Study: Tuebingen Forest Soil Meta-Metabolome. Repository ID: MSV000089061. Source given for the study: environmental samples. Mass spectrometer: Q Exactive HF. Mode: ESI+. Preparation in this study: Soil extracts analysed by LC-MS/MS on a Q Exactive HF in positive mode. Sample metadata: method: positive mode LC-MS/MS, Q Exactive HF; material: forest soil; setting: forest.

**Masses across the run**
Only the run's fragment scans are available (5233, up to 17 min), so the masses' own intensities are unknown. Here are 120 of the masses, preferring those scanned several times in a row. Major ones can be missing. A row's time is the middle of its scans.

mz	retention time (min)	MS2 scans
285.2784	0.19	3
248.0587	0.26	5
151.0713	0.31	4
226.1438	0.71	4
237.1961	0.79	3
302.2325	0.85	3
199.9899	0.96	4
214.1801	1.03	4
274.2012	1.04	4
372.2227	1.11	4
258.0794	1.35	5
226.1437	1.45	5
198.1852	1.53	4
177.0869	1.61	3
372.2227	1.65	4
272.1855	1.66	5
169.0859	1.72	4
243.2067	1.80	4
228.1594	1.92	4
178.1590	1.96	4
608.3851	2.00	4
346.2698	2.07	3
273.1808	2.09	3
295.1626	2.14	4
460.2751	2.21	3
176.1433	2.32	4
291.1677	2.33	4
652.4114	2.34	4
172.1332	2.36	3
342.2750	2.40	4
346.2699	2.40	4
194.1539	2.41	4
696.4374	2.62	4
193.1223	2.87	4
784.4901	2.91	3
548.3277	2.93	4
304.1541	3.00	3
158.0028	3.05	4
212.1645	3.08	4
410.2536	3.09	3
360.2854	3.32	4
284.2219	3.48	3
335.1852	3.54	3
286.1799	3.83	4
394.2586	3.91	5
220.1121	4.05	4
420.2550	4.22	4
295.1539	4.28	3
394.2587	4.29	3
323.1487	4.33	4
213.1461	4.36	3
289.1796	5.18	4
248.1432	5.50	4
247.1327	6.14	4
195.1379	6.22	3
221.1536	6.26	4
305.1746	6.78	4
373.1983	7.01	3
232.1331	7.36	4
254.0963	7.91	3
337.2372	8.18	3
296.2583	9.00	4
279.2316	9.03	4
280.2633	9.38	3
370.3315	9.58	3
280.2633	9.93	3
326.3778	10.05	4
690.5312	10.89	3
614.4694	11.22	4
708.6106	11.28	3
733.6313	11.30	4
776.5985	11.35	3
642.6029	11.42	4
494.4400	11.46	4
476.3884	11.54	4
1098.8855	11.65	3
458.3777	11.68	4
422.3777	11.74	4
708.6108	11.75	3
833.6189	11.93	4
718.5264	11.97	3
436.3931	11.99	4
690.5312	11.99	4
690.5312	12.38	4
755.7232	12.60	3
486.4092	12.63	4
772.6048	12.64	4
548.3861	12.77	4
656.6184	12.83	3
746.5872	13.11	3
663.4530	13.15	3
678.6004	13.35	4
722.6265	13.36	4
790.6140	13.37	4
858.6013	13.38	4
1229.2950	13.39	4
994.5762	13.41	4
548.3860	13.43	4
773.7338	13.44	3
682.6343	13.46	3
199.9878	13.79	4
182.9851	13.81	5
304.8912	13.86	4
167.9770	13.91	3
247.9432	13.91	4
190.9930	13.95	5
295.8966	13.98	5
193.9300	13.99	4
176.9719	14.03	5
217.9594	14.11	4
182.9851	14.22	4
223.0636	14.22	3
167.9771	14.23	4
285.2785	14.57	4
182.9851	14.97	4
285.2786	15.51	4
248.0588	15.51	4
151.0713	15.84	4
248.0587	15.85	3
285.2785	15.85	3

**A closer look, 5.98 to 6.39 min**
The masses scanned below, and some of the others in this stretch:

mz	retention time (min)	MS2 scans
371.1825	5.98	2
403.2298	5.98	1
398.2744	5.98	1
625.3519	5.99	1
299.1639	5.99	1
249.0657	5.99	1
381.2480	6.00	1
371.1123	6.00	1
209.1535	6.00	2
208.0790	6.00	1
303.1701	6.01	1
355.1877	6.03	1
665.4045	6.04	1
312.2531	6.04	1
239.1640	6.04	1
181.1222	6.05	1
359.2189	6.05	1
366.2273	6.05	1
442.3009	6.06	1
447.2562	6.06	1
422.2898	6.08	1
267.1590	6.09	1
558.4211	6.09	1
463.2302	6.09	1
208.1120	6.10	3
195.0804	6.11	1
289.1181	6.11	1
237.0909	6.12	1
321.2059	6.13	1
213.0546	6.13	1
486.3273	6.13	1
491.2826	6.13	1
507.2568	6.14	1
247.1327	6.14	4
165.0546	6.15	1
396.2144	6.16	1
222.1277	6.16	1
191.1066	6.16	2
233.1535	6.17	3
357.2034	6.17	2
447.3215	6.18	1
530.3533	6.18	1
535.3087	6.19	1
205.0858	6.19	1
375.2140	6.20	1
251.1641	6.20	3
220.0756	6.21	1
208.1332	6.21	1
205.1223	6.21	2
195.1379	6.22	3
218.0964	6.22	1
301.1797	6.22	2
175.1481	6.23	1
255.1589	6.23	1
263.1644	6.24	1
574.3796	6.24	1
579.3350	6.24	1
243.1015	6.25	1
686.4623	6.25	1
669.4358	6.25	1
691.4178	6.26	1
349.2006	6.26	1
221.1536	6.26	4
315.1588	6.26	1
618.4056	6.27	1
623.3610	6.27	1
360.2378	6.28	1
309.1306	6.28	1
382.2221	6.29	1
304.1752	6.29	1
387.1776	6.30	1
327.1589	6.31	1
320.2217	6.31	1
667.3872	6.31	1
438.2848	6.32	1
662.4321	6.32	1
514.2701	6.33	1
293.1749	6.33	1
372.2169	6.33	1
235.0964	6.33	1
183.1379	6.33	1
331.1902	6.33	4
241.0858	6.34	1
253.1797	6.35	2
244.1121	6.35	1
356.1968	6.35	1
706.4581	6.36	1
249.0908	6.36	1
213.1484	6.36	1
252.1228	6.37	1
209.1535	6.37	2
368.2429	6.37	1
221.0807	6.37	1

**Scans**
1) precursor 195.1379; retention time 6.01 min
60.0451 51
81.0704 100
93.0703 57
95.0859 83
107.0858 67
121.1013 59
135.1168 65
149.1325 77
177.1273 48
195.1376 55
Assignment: Likely formula C12H18O2 ([M+H]+, ion C12H19O2+). Confidence 1.00.
Assigned peaks:
81.0704 C6H9+
93.0703 C7H9+
95.0859 C7H11+
107.0858 C8H11+
135.1168 C10H15+
149.1325 C11H17+
177.1273 C12H17O+
195.1376 C12H19O2+ precursor
Chance of each structure for C12H18O2 [M+H]+:
C=C(C)C1CC=C(C)C(OC(C)=O)C1: 0.16
Cnidilide, CCCCC1OC(=O)C2C=CCCC12: 0.04
epianastrephin, C=CC1(C)CCCC2(C)OC(=O)CC12: 0.03
suspensolide, CC1=CCOC(=O)CC=C(C)CCC1: 0.03
8-Ocimenyl acetate, C=CC(C)=CCC=C(C)COC(C)=O: 0.03
none of these: 0.71

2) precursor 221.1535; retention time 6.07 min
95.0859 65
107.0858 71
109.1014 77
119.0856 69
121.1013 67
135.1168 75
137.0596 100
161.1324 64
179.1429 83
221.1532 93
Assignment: Ion formula C14H21O2+; adduct and structure open. Confidence 0.99.
Assigned peaks:
95.0859 C7H11+
107.0858 C8H11+
109.1014 C8H13+
119.0856 C9H11+
135.1168 C10H15+
137.0596 C8H9O2+
161.1324 C12H17+
179.1429 C12H19O+
221.1532 C14H21O2+ precursor

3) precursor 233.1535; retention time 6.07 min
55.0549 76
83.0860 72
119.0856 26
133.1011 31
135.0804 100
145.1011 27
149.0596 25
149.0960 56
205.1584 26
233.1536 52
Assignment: Likely formula C15H20O2 ([M+H]+, ion C15H21O2+). Confidence 0.85.
Assigned peaks:
55.0549 C4H7+
83.0860 C6H11+
119.0856 C9H11+
135.0804 C9H11O+
149.0596 C9H9O2+
149.0960 C10H13O+
205.1584 C14H21O+
233.1536 C15H21O2+ precursor
Chance of each structure for C15H20O2 [M+H]+:
Isovelleral, CC1(C)CC2C=C(C=O)C3(C=O)CC3(C)C2C1: 0.26
CC1=C(C=O)C2(C)CCCC(C)(C)C2=CC1=O: 0.06
none of these: 0.68

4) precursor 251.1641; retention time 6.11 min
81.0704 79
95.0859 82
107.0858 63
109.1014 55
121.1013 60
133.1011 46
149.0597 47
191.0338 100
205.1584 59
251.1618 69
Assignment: Precursor loses CH2O2 to 205.1584. Fragments with one fitting formula: 109.1014 C8H13+, 107.0858 C8H11+, 95.0859 C7H11+, 81.0704 C6H9+.

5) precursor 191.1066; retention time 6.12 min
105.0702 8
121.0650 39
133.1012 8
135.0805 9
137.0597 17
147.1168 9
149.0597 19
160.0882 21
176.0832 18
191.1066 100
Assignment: Ion formula C12H15O2+; adduct and structure open. Confidence 1.00.
Assigned peaks:
105.0702 C8H9+
121.0650 C8H9O+
135.0805 C9H11O+
137.0597 C8H9O2+
149.0597 C9H9O2+
160.0882 C11H12O+•
176.0832 C11H12O2+•
191.1066 C12H15O2+ precursor

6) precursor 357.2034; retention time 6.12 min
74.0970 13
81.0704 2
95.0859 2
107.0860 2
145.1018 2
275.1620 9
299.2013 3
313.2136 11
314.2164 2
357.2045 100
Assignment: Likely formula C20H30O4 ([M+Na]+, ion C20H30NaO4+). Confidence 0.94.
Assigned peaks:
81.0704 C6H9+
95.0859 C7H11+
107.0860 C8H11+
275.1620 C15H24NaO3+
299.2013 C20H27O2+
313.2136 C19H30NaO2+
357.2045 C20H30NaO4+ precursor

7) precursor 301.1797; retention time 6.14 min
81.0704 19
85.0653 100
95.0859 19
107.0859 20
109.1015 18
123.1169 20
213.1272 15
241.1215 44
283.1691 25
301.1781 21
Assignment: Ion formula C19H25O3+; adduct and structure open. Confidence 0.99.
Assigned peaks:
81.0704 C6H9+
85.0653 C5H9O+
95.0859 C7H11+
107.0859 C8H11+
109.1015 C8H13+
123.1169 C9H15+
213.1272 C15H17O+
283.1691 C19H23O2+
301.1781 C19H25O3+ precursor

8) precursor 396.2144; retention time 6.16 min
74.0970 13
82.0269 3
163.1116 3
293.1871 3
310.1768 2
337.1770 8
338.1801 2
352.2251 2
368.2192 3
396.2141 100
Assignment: Likely formula C22H31NO4 ([M+Na]+, ion C22H31NNaO4+). Confidence 0.77.
Assigned peaks:
74.0970 C4H12N+
82.0269 C2H5NNaO+
163.1116 C11H15O+
293.1871 C19H26NaO+
337.1770 C20H26NaO3+
352.2251 C21H31NNaO2+
368.2192 C21H31NNaO3+
396.2141 C22H31NNaO4+ precursor

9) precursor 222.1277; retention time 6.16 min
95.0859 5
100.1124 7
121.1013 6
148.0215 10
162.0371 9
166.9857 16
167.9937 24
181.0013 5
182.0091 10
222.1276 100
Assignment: Fragments with one fitting formula: 100.1124 C6H14N+, 95.0859 C7H11+.

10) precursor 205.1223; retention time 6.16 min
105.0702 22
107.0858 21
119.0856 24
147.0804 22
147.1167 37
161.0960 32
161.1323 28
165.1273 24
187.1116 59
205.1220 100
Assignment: Ion formula C13H17O2+; adduct and structure open. Confidence 1.00.
Assigned peaks:
105.0702 C8H9+
107.0858 C8H11+
119.0856 C9H11+
147.0804 C10H11O+
161.0960 C11H13O+
161.1323 C12H17+
187.1116 C13H15O+
205.1220 C13H17O2+ precursor

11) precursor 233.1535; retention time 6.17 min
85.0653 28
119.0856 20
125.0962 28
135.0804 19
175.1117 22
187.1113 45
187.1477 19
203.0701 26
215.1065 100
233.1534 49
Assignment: Ion formula C15H21O2+; adduct and structure open. Confidence 1.00.
Assigned peaks:
85.0653 C5H9O+
119.0856 C9H11+
125.0962 C8H13O+
135.0804 C9H11O+
175.1117 C12H15O+
187.1113 C13H15O+
187.1477 C14H19+
233.1534 C15H21O2+ precursor

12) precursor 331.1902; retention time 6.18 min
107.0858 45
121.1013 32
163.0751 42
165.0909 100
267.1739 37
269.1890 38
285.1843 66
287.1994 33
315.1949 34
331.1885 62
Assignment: Precursor loses CH2O2 to 285.1843, CH2O2 + H2O to 267.1739. Fragments with one fitting formula: 107.0858 C8H11+.

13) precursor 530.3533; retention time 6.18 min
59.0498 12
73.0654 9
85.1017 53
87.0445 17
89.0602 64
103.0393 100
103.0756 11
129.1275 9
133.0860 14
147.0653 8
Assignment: Likely formula C24H48O11 ([M+NH4]+, ion C24H52NO11+). Confidence 0.99. Class: Carboxylic acids and derivatives.
Assigned peaks:
59.0498 C3H7O+
73.0654 C4H9O+
85.1017 C6H13+
87.0445 C4H7O2+
89.0602 C4H9O2+
103.0393 C4H7O3+
103.0756 C5H11O2+
129.1275 C8H17O+
147.0653 C6H11O4+
Chance of each structure for C24H48O11 [M+NH4]+:
CCCCCCOCCOCCOCCOCCOCCOCCOCCOCCOCC(=O)O: 0.43
none of these: 0.57

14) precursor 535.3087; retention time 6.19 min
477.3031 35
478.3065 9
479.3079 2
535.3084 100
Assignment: Comes out with scan 13, and together they fit one molecule, C24H48O11, as [M+NH4]+ there and [M+Na]+ here. That would make the ion C24H48NaO11+.
Assigned peaks:
477.3031 C22H46NaO9+
535.3084 C24H48NaO11+ precursor

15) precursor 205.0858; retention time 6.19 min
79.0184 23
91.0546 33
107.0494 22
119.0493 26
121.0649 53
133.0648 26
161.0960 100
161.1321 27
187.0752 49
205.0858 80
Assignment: Ion formula C12H13O3+; adduct and structure open. Confidence 1.00.
Assigned peaks:
79.0184 C5H3O+
91.0546 C7H7+
107.0494 C7H7O+
119.0493 C8H7O+
121.0649 C8H9O+
133.0648 C9H9O+
161.0960 C11H13O+
187.0752 C12H11O2+
205.0858 C12H13O3+ precursor

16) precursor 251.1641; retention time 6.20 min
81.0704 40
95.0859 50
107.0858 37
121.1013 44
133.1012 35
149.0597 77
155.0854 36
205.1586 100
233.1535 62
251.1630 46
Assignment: Likely formula C15H22O3 ([M+H]+, ion C15H23O3+). Confidence 0.96.
Assigned peaks:
81.0704 C6H9+
95.0859 C7H11+
107.0858 C8H11+
149.0597 C9H9O2+
155.0854 C12H11+
205.1586 C14H21O+
233.1535 C15H21O2+
251.1630 C15H23O3+ precursor

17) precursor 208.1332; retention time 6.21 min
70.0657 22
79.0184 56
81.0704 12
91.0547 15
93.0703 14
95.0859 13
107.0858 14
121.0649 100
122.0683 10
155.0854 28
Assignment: Ion formula C12H18NO2+; adduct and structure open. Confidence 0.97.
Assigned peaks:
79.0184 C5H3O+
81.0704 C6H9+
91.0547 C7H7+
93.0703 C7H9+
95.0859 C7H11+
107.0858 C8H11+
121.0649 C8H9O+
155.0854 C12H11+

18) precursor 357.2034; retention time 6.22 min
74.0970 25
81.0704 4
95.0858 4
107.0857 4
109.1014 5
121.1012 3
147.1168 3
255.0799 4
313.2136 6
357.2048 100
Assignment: Likely formula C20H30O4 ([M+Na]+, ion C20H30NaO4+). Confidence 0.95.
Assigned peaks:
81.0704 C6H9+
95.0858 C7H11+
107.0857 C8H11+
109.1014 C8H13+
313.2136 C19H30NaO2+
357.2048 C20H30NaO4+ precursor

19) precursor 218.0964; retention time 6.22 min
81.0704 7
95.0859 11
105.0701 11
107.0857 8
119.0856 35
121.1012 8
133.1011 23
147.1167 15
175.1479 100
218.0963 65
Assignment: Fragments with one fitting formula: 107.0857 C8H11+, 95.0859 C7H11+, 81.0704 C6H9+.

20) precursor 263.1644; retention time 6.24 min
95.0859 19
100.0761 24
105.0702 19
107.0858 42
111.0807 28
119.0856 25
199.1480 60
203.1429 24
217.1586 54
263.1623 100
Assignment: Precursor loses CH2O2 to 217.1586, C2H4O2 to 203.1429, CH2O2 + H2O to 199.1480. Fragments with one fitting formula: 119.0856 C9H11+, 111.0807 C7H11O+, 107.0858 C8H11+, 105.0702 C8H9+, 100.0761 C5H10NO+, 95.0859 C7H11+.

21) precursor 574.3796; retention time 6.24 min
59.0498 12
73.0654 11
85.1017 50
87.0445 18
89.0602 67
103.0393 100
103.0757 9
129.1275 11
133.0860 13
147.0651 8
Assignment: Tentatively CCCCCCOCCOCCOCCOCCOCCOCCOCCOCCOCCOCC(=O)O or a related isomer (C26H52O12, [M+NH4]+). Confidence 0.50.
Assigned peaks:
59.0498 C3H7O+
73.0654 C4H9O+
85.1017 C6H13+
87.0445 C4H7O2+
89.0602 C4H9O2+
103.0393 C4H7O3+
103.0757 C5H11O2+
129.1275 C8H17O+
147.0651 C6H11O4+
Chance of each structure for C26H52O12 [M+NH4]+:
CCCCCCOCCOCCOCCOCCOCCOCCOCCOCCOCCOCC(=O)O: 0.42
none of these: 0.58

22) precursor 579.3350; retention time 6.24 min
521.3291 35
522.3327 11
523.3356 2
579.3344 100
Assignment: Elutes with scan 21, and the two masses fit one molecule, C26H52O12, as [M+NH4]+ there and [M+Na]+ here. That would make the ion C26H52NaO12+.
Assigned peaks:
521.3291 C24H50NaO10+
579.3344 C26H52NaO12+ precursor

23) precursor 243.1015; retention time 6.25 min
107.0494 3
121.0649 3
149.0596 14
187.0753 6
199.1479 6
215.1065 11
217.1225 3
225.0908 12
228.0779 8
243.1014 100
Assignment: Ion formula C15H15O3+; adduct and structure open. Confidence 1.00.
Assigned peaks:
107.0494 C7H7O+
121.0649 C8H9O+
149.0596 C9H9O2+
187.0753 C12H11O2+
215.1065 C14H15O2+
225.0908 C15H13O2+
228.0779 C14H12O3+•
243.1014 C15H15O3+ precursor

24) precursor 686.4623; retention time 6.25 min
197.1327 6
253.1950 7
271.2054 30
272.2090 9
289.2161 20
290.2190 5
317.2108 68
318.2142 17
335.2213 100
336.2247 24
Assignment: Ion formula C40H64NO8+; adduct and structure open. Another ion of the same compound would help confirm this. Confidence 0.96.
Assigned peaks:
197.1327 C15H17+
253.1950 C19H25+
271.2054 C19H27O+
289.2161 C19H29O2+
317.2108 C20H29O3+
335.2213 C20H31O4+

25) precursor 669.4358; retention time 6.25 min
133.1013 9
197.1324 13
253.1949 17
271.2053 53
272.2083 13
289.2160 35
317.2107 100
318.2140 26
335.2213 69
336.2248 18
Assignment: Ion formula C40H61O8+; adduct and structure open. Confidence 1.00.
Assigned peaks:
197.1324 C15H17+
253.1949 C19H25+
271.2053 C19H27O+
289.2160 C19H29O2+
317.2107 C20H29O3+
335.2213 C20H31O4+

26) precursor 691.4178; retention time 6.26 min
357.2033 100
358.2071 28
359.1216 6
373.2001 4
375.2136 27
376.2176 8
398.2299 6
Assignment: Ion formula C40H60NaO8+; adduct and structure open. Confidence 0.99.
Assigned peaks:
357.2033 C20H30NaO4+
373.2001 C20H30NaO5+

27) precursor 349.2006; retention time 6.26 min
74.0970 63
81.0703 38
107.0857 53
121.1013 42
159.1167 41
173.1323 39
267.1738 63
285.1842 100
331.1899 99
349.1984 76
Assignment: Precursor loses H2O to 331.1899, CH2O2 + H2O to 285.1842. Fragments with one fitting formula: 173.1323 C13H17+, 107.0857 C8H11+, 81.0703 C6H9+, 74.0970 C4H12N+.

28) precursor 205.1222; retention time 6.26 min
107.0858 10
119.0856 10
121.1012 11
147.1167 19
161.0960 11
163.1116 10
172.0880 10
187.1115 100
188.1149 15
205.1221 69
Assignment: Ion formula C13H17O2+; adduct and structure open. Confidence 1.00.
Assigned peaks:
107.0858 C8H11+
119.0856 C9H11+
161.0960 C11H13O+
163.1116 C11H15O+
172.0880 C12H12O+•
187.1115 C13H15O+
205.1221 C13H17O2+ precursor

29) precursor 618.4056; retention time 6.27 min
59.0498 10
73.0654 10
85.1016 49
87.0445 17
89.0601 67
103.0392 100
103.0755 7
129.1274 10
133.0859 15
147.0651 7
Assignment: Likely formula C28H56O13 ([M+NH4]+, ion C28H60NO13+). Confidence 0.95.
Assigned peaks:
59.0498 C3H7O+
73.0654 C4H9O+
85.1016 C6H13+
87.0445 C4H7O2+
89.0601 C4H9O2+
103.0392 C4H7O3+
103.0755 C5H11O2+
129.1274 C8H17O+
147.0651 C6H11O4+
Chance of each structure for C28H56O13 [M+NH4]+:
CCOCCOCCOCCOCCOCCOCCOCCOCCOCCOCCOCC(=O)OC(C)(C)C: 0.05
CCCCOCCOCCOCCOCCOCCOCCOCCOCCOCCOCCOCCOC(C)=O: 0.04
CCCCCCOCCOCCOCCOCCOCCOCCOCCOCCOCCOCCOCC(=O)O: 0.03
none of these: 0.88

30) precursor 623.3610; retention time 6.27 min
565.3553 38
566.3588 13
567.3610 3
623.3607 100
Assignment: Comes out with scan 29, and together they fit one molecule, C28H56O13, as [M+NH4]+ there and [M+Na]+ here. So this ion is probably C28H56NaO13+.
Assigned peaks:
565.3553 C26H54NaO11+
623.3607 C28H56NaO13+ precursor

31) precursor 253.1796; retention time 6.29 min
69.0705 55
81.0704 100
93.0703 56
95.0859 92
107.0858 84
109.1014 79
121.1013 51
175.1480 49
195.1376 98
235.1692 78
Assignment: Likely formula C15H24O3 ([M+H]+, ion C15H25O3+). Confidence 0.91.
Assigned peaks:
69.0705 C5H9+
81.0704 C6H9+
93.0703 C7H9+
95.0859 C7H11+
107.0858 C8H11+
109.1014 C8H13+
175.1480 C13H19+
195.1376 C12H19O2+
235.1692 C15H23O2+

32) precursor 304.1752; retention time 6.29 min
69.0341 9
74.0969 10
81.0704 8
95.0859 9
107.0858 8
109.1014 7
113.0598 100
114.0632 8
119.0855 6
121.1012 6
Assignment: Tentatively C=C(C)C(=O)OCCOCCOCCOC(=O)C(=C)C (C14H22O6, [M+NH4]+). Confidence 0.56.
Assigned peaks:
69.0341 C4H5O+
81.0704 C6H9+
95.0859 C7H11+
107.0858 C8H11+
109.1014 C8H13+
113.0598 C6H9O2+
119.0855 C9H11+
Chance of each structure for C14H22O6 [M+NH4]+:
C=C(C)C(=O)OCCOCCOCCOC(=O)C(=C)C: 0.56
none of these: 0.44

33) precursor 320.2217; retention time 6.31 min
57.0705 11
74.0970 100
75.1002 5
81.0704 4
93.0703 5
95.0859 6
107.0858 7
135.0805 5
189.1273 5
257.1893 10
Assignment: Ion formula C19H30NO3+; adduct and structure open. Confidence 1.00.
Assigned peaks:
57.0705 C4H9+
81.0704 C6H9+
93.0703 C7H9+
95.0859 C7H11+
107.0858 C8H11+
135.0805 C9H11O+
189.1273 C13H17O+

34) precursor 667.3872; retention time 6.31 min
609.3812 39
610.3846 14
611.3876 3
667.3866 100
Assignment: Likely formula C30H60O14 ([M+Na]+, ion C30H60NaO14+). Another ion of the same compound would help confirm this. Confidence 0.91.
Assigned peaks:
609.3812 C28H58NaO12+
667.3866 C30H60NaO14+ precursor

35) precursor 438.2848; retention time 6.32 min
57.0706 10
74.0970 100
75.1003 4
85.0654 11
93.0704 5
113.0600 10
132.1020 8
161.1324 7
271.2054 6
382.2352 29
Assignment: Tentative composition C24H40NO6+. Confidence 0.57.
Assigned peaks:
57.0706 C4H9+
74.0970 C4H12N+
85.0654 C5H9O+
93.0704 C7H9+
113.0600 C6H9O2+
132.1020 C6H14NO2+
161.1324 C12H17+
271.2054 C19H27O+
382.2352 C21H34O6+•

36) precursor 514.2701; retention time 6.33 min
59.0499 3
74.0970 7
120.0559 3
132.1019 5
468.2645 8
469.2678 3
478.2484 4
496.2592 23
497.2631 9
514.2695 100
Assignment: Precursor loses CH2O2 to 468.2645. Fragments with one fitting formula: 132.1019 C6H14NO2+, 120.0559 C6H6N3+, 74.0970 C4H12N+.

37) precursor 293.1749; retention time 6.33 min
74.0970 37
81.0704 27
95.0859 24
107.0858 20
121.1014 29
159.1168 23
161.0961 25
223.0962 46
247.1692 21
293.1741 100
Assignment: Ion formula C17H25O4+; adduct and structure open. Confidence 0.98.
Assigned peaks:
81.0704 C6H9+
95.0859 C7H11+
107.0858 C8H11+
161.0961 C11H13O+
223.0962 C12H15O4+
247.1692 C16H23O2+
293.1741 C17H25O4+ precursor

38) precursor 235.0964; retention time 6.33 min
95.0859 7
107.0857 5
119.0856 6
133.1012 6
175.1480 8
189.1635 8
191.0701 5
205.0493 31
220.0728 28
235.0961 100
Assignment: Likely formula C13H14O4 ([M+H]+, ion C13H15O4+). Confidence 0.97.
Assigned peaks:
95.0859 C7H11+
107.0857 C8H11+
119.0856 C9H11+
191.0701 C11H11O3+
205.0493 C11H9O4+
220.0728 C12H12O4+•
235.0961 C13H15O4+ precursor

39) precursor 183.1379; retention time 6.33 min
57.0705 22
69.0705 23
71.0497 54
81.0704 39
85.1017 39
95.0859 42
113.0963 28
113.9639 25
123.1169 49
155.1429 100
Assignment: Ion formula C11H19O2+; adduct and structure open. Confidence 1.00.
Assigned peaks:
57.0705 C4H9+
69.0705 C5H9+
71.0497 C4H7O+
81.0704 C6H9+
85.1017 C6H13+
95.0859 C7H11+
113.0963 C7H13O+
123.1169 C9H15+
155.1429 C10H19O+

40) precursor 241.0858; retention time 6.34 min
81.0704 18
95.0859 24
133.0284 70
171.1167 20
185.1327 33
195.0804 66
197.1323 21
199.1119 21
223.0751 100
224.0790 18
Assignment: Ion formula C15H13O3+; adduct and structure open.

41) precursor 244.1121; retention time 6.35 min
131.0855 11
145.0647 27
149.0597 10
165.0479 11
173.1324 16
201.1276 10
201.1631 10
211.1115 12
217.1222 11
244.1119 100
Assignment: Unassigned.

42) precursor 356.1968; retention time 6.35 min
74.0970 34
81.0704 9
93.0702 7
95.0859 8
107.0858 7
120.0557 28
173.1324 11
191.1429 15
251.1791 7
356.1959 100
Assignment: Formula candidates: C20H26N3O3+ 0.82. Top candidate: [M+H]+ of C20H25N3O3. If C20H26N3O3+: assigned product ions: 251.1791 C19H23+, 191.1429 C13H19O+, 173.1324 C13H17+, 120.0557 C6H6N3+, 107.0858 C8H11+, 95.0859 C7H11+, 93.0702 C7H9+, 81.0704 C6H9+, 74.0970 C4H12N+.

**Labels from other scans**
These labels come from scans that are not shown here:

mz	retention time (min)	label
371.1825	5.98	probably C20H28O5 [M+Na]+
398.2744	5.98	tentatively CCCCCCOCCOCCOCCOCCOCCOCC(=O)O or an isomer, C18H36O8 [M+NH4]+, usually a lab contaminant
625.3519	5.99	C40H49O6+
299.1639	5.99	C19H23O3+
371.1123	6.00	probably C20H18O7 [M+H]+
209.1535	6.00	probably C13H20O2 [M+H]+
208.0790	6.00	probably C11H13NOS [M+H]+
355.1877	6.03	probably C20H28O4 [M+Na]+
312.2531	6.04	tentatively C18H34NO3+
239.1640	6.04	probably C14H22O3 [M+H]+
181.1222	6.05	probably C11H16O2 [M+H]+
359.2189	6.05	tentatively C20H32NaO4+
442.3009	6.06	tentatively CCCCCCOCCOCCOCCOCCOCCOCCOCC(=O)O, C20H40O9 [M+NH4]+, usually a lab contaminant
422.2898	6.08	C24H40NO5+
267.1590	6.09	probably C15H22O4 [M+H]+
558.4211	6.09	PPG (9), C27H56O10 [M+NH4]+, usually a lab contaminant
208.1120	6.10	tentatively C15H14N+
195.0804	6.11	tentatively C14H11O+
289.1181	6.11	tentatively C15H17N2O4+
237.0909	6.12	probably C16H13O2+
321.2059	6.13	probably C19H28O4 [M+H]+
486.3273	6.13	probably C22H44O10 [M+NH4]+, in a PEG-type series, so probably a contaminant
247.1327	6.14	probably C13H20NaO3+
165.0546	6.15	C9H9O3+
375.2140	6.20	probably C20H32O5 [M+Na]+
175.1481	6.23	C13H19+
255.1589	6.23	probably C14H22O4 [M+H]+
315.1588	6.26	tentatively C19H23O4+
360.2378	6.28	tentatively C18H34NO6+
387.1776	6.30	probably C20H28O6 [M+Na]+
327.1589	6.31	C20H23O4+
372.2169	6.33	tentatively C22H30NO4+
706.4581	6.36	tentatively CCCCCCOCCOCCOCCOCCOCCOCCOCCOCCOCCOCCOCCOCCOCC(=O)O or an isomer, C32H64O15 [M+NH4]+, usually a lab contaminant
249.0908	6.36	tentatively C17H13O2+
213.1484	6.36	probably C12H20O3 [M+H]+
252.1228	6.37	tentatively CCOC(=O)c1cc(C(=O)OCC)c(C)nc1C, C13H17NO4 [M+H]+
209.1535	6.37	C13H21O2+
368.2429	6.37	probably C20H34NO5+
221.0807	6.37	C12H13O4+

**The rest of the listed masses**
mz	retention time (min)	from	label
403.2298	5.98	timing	probably [M+Na]+ of the molecule that gives 398.2744 (tentatively CCCCCCOCCOCCOCCOCCOCCOCC(=O)O or an isomer), usually a lab contaminant
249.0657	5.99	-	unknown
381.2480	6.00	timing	probably [M+H]+ of the molecule that gives 398.2744 (tentatively CCCCCCOCCOCCOCCOCCOCCOCC(=O)O or an isomer), usually a lab contaminant
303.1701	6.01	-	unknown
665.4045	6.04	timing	probably [2M+H]+ of the molecule that gives 355.1877 (C20H28O4)
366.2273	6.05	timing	probably [M+NH4]+ of the molecule that gives 371.1825 (C20H28O5)
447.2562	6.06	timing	probably [M+Na]+ of the molecule that gives 442.3009 (tentatively CCCCCCOCCOCCOCCOCCOCCOCCOCC(=O)O), usually a lab contaminant
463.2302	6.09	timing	probably [M+K]+ of the molecule that gives 442.3009 (tentatively CCCCCCOCCOCCOCCOCCOCCOCCOCC(=O)O), usually a lab contaminant
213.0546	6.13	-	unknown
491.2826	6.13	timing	probably [M+Na]+ of the molecule that gives 486.3273 (C22H44O10), in a PEG-type series, so probably a contaminant
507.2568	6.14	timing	probably [M+K]+ of the molecule that gives 486.3273 (C22H44O10), in a PEG-type series, so probably a contaminant
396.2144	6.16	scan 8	probably C22H31NO4 [M+Na]+
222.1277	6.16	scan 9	unknown
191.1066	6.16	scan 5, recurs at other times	C12H15O2+ (perhaps background, or a peak's tail)
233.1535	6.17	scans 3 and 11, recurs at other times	probably C15H20O2 [M+H]+ (perhaps background, or a peak's tail)
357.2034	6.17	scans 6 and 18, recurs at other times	probably C20H30O4 [M+Na]+ (perhaps background, or a peak's tail)
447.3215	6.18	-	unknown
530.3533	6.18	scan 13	probably C24H48O11 [M+NH4]+
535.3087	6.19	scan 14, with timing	probably [M+Na]+ of the molecule that gives 530.3533 (C24H48O11)
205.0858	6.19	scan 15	C12H13O3+
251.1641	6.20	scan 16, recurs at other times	probably C15H22O3 [M+H]+ (perhaps background, or a peak's tail)
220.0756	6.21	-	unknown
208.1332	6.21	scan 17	C12H18NO2+
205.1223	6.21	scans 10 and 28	C13H17O2+
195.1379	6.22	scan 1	probably C12H18O2 [M+H]+
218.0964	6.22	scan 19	unknown
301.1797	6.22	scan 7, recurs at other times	C19H25O3+ (perhaps background, or a peak's tail)
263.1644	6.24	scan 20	unknown
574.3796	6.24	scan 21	tentatively CCCCCCOCCOCCOCCOCCOCCOCCOCCOCCOCCOCC(=O)O or an isomer, C26H52O12 [M+NH4]+, usually a lab contaminant
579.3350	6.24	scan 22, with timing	probably [M+Na]+ of the molecule that gives 574.3796 (tentatively CCCCCCOCCOCCOCCOCCOCCOCCOCCOCCOCCOCC(=O)O or an isomer), usually a lab contaminant
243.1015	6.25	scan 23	C15H15O3+
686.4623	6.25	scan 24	probably C40H64NO8+
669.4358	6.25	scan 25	C40H61O8+
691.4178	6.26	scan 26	C40H60NaO8+
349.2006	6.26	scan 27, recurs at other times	unknown (perhaps background, or a peak's tail)
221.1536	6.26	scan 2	C14H21O2+
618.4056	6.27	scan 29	probably C28H56O13 [M+NH4]+
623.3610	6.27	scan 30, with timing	probably [M+Na]+ of the molecule that gives 618.4056 (C28H56O13)
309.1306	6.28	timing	probably [M+Na]+ of the molecule that gives 304.1752 (tentatively C=C(C)C(=O)OCCOCCOCCOC(=O)C(=C)C), usually a lab contaminant
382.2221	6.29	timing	probably [M+NH4]+ of the molecule that gives 387.1776 (C20H28O6)
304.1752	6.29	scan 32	tentatively C=C(C)C(=O)OCCOCCOCCOC(=O)C(=C)C, C14H22O6 [M+NH4]+, usually a lab contaminant
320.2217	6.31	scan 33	C19H30NO3+
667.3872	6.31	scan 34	probably C30H60O14 [M+Na]+
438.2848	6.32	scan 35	tentatively C24H40NO6+
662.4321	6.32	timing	probably [M+NH4]+ of the molecule that gives 667.3872 (C30H60O14)
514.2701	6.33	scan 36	unknown
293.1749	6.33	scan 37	C17H25O4+
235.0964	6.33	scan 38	probably C13H14O4 [M+H]+
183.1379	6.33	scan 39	C11H19O2+
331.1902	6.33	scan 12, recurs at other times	unknown (perhaps background, or a peak's tail)
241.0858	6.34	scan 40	probably C15H13O3+
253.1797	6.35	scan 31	probably C15H24O3 [M+H]+
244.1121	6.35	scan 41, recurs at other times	unknown (perhaps background, or a peak's tail)
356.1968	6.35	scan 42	unknown

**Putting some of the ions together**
- At 5.98 min, 2 masses probably come from one molecule, C20H28O5: 371.1825 [M+Na]+ and 366.2273 [M+NH4]+.
- At 5.98 min, 3 masses probably come from one molecule, tentatively CCCCCCOCCOCCOCCOCCOCCOCC(=O)O or an isomer (C18H36O8), usually a lab contaminant: 398.2744 [M+NH4]+, 381.2480 [M+H]+ and 403.2298 [M+Na]+.
- At 6.03 min, 2 masses probably come from one molecule, C20H28O4: 355.1877 [M+Na]+ and 665.4045 [2M+H]+.
- At 6.06 min, 3 masses probably come from one molecule, tentatively CCCCCCOCCOCCOCCOCCOCCOCCOCC(=O)O (C20H40O9), usually a lab contaminant: 442.3009 [M+NH4]+, 447.2562 [M+Na]+ and 463.2302 [M+K]+.
- At 6.13 min, 3 masses probably come from one molecule, C22H44O10, in a PEG-type series, so probably a contaminant: 486.3273 [M+NH4]+, 491.2826 [M+Na]+ and 507.2568 [M+K]+.
- At 6.18 min, 2 masses probably come from one molecule, C24H48O11: 530.3533 [M+NH4]+ and 535.3087 [M+Na]+.
- At 6.24 min, 2 masses probably come from one molecule, tentatively CCCCCCOCCOCCOCCOCCOCCOCCOCCOCCOCCOCC(=O)O or an isomer (C26H52O12), usually a lab contaminant: 574.3796 [M+NH4]+ and 579.3350 [M+Na]+.
- At 6.27 min, 2 masses probably come from one molecule, C28H56O13: 618.4056 [M+NH4]+ and 623.3610 [M+Na]+.
- At 6.29 min, 2 masses probably come from one molecule, tentatively C=C(C)C(=O)OCCOCCOCCOC(=O)C(=C)C (C14H22O6), usually a lab contaminant: 304.1752 [M+NH4]+ and 309.1306 [M+Na]+.
- At 6.30 min, 2 masses probably come from one molecule, C20H28O6: 387.1776 [M+Na]+ and 382.2221 [M+NH4]+.
- At 6.31 min, 2 masses probably come from one molecule, C30H60O14: 667.3872 [M+Na]+ and 662.4321 [M+NH4]+.